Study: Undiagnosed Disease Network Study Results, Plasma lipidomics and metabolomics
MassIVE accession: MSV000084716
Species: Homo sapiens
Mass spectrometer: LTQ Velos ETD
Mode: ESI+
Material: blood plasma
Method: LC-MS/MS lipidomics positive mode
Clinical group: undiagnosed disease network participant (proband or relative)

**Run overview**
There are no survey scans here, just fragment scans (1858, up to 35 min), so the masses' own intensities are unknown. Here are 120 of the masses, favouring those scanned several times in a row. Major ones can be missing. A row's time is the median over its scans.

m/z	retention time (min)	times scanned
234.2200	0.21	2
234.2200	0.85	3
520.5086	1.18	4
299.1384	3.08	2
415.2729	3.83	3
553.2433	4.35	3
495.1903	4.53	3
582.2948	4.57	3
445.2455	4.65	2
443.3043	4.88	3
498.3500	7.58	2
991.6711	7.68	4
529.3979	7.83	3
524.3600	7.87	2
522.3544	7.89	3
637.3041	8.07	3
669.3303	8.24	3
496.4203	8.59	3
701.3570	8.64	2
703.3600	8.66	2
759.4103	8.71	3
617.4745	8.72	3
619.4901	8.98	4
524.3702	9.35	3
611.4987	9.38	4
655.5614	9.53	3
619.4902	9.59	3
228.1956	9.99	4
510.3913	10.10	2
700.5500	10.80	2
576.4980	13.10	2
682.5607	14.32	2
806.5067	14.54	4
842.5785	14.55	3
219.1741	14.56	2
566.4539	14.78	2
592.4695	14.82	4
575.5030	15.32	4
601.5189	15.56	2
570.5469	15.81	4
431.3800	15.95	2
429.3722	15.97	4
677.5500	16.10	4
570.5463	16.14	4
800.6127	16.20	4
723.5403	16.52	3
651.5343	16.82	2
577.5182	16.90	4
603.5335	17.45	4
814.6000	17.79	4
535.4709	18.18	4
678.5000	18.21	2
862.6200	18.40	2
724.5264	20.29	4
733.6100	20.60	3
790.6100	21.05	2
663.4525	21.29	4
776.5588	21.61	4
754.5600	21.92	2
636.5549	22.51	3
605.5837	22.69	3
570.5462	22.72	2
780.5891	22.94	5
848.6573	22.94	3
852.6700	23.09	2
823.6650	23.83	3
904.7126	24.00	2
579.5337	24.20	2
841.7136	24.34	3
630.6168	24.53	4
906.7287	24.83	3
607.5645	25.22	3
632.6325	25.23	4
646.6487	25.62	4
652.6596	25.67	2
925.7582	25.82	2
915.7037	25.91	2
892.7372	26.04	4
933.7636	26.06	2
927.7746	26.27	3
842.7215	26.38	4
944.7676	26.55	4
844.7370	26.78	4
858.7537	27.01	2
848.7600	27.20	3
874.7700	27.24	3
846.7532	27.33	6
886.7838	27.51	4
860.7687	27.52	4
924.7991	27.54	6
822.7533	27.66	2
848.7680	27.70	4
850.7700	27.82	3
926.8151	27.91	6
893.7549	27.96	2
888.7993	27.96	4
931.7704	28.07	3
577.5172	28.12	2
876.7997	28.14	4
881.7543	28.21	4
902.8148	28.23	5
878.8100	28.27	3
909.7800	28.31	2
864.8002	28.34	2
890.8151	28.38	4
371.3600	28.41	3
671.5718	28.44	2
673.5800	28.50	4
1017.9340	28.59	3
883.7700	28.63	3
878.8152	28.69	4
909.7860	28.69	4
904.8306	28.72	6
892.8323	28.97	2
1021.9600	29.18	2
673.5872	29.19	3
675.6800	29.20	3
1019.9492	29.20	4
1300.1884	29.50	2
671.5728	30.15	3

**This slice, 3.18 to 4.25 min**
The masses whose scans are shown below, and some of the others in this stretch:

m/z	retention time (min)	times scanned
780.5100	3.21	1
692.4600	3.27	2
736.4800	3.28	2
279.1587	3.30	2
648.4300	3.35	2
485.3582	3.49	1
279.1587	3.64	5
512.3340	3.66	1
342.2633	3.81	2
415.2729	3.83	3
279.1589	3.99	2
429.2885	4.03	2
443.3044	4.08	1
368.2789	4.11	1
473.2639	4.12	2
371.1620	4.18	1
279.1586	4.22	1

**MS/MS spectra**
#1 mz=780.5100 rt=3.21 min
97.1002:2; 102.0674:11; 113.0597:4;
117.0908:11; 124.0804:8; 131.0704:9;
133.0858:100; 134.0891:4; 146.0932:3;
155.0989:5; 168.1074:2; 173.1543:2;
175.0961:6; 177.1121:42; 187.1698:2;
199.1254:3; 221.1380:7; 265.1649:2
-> Fragments with one fitting formula: 133.0858 C6H13O3+, 131.0704 C6H11O3+, 117.0908 C6H13O2+.

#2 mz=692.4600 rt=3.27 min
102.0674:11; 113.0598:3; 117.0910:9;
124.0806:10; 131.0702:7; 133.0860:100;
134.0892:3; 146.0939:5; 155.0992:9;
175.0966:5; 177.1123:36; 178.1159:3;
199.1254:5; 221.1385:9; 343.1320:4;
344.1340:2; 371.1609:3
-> Fragments with one fitting formula: 133.0860 C6H13O3+, 131.0702 C6H11O3+, 117.0910 C6H13O2+.

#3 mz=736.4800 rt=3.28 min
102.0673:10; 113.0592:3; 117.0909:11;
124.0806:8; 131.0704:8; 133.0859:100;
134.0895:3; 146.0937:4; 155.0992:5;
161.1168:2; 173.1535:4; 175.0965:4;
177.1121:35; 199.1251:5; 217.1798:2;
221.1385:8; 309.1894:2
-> Fragments with one fitting formula: 133.0859 C6H13O3+, 131.0704 C6H11O3+, 117.0909 C6H13O2+.

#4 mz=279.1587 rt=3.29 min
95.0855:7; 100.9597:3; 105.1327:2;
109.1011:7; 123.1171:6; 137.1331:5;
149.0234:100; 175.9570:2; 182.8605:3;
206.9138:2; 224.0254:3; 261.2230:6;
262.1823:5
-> Tentatively Dibutyl phthalate, CCCCOC(=O)c1ccccc1C(=O)OCCCC or a related isomer (C16H22O4, [M+H]+). Estimated probability 0.51. Class: Benzene and substituted derivatives.
Peaks:
  95.0855: C7H11+ loss of C9H12O4
  109.1011: C8H13+ loss of C8H10O4
  123.1171: C9H15+ loss of C7H8O4
  137.1331: C10H17+ loss of C6H6O4
  149.0234: C8H5O3+ loss of C8H18O

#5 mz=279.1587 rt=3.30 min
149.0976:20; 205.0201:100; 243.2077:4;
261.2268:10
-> Composition C16H23O4+; not identified further. This scan alone may not settle the call. Some main peaks are unassigned, so the spectrum may be mixed.

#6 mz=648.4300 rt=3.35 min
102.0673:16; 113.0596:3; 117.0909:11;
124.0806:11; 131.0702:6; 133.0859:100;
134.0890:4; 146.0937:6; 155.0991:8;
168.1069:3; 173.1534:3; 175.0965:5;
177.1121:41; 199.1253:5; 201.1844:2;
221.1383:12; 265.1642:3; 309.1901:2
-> Fragments with one fitting formula: 133.0859 C6H13O3+, 131.0702 C6H11O3+, 117.0909 C6H13O2+.

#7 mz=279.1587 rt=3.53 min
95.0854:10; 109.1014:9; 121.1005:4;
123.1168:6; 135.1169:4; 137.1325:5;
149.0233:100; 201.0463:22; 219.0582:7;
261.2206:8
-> Ion C16H23O4+, likely [M+H]+ of C16H22O4; structure open. Estimated probability 1.00. Class: Benzene and substituted derivatives.
Peaks:
  95.0854: C7H11+ loss of C9H12O4
  109.1014: C8H13+ loss of C8H10O4
  121.1005: C9H13+ loss of C7H10O4
  123.1168: C9H15+ loss of C7H8O4
  135.1169: C10H15+ loss of C6H8O4
  137.1325: C10H17+ loss of C6H6O4
  149.0233: C8H5O3+ loss of C8H18O

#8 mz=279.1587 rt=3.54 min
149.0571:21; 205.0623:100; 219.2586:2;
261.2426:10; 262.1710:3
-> Composition C16H23O4+; not identified further. This scan alone may not settle the call. Some main peaks are unassigned, so the spectrum may be mixed.

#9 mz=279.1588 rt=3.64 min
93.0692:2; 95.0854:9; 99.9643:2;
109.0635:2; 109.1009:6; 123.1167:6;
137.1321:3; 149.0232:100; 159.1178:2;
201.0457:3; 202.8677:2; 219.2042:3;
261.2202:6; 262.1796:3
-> Tentatively Dibutyl phthalate, CCCCOC(=O)c1ccccc1C(=O)OCCCC or a related isomer (C16H22O4, [M+H]+). Estimated probability 0.51. Class: Benzene and substituted derivatives.
Peaks:
  95.0854: C7H11+ loss of C9H12O4
  109.1009: C8H13+ loss of C8H10O4
  123.1167: C9H15+ loss of C7H8O4
  149.0232: C8H5O3+ loss of C8H18O

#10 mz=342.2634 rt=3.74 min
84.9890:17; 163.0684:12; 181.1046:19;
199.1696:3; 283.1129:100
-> Tentative composition C19H36NO4+. This scan alone may not settle the call. Some main peaks are unassigned, so the spectrum may be mixed.

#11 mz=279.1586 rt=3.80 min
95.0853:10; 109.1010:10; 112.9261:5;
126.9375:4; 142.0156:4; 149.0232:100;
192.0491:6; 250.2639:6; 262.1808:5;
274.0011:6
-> Tentatively Dibutyl phthalate, CCCCOC(=O)c1ccccc1C(=O)OCCCC or a related isomer (C16H22O4, [M+H]+). Estimated probability 0.50. Class: Benzene and substituted derivatives.
Peaks:
  95.0853: C7H11+ loss of C9H12O4
  109.1010: C8H13+ loss of C8H10O4
  149.0232: C8H5O3+ loss of C8H18O

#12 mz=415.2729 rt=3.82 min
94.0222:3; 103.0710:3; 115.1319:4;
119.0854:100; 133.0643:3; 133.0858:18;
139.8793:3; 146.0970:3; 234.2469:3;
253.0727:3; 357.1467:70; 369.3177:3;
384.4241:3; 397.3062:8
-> Fragments with one fitting formula: 133.0858 C6H13O3+, 119.0854 C9H11+.

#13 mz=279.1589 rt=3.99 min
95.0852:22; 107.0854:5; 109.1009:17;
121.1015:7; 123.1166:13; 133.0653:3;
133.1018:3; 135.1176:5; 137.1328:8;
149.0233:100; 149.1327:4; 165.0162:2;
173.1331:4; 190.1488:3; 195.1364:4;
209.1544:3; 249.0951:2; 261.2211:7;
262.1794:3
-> Ion C16H23O4+, likely [M+H]+ of C16H22O4; structure open. Estimated probability 0.94. Class: Benzene and substituted derivatives.
Peaks:
  95.0852: C7H11+ loss of C9H12O4
  107.0854: C8H11+ loss of C8H12O4
  109.1009: C8H13+ loss of C8H10O4
  121.1015: C9H13+ loss of C7H10O4
  123.1166: C9H15+ loss of C7H8O4
  135.1176: C10H15+ loss of C6H8O4
  137.1328: C10H17+ loss of C6H6O4
  149.0233: C8H5O3+ loss of C8H18O

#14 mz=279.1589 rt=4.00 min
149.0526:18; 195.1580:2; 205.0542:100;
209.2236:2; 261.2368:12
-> Composition C16H23O4+; not identified further. This scan alone may not settle the call. Some main peaks are unassigned, so the spectrum may be mixed.

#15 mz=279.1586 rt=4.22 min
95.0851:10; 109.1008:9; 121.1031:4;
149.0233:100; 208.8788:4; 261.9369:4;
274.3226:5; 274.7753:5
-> Tentatively Dibutyl phthalate, CCCCOC(=O)c1ccccc1C(=O)OCCCC or a related isomer (C16H22O4, [M+H]+). Estimated probability 0.51. Class: Benzene and substituted derivatives.
Peaks:
  95.0851: C7H11+ loss of C9H12O4
  109.1008: C8H13+ loss of C8H10O4
  149.0233: C8H5O3+ loss of C8H18O

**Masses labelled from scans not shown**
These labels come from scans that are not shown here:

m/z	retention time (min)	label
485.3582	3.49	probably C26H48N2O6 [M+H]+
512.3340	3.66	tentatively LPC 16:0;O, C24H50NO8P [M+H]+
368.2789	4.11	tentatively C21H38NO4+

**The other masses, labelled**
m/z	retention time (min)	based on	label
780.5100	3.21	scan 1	unknown
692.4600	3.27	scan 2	unknown
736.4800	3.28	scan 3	unknown
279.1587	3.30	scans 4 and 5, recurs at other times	tentatively Dibutyl phthalate or an isomer, C16H22O4 [M+H]+, usually a lab contaminant (perhaps background, or a peak's tail)
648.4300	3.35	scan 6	unknown
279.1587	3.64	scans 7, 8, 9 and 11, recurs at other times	tentatively Dibutyl phthalate or an isomer, C16H22O4 [M+H]+, usually a lab contaminant (perhaps background, or a peak's tail)
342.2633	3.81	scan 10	tentatively C19H36NO4+ (the spectrum may be mixed)
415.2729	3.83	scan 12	unknown
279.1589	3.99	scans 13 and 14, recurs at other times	probably C16H22O4 [M+H]+ (perhaps background, or a peak's tail)
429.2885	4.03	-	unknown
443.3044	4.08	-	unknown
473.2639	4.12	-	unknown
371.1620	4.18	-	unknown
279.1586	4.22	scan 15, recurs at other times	tentatively Dibutyl phthalate or an isomer, C16H22O4 [M+H]+, usually a lab contaminant (perhaps background, or a peak's tail)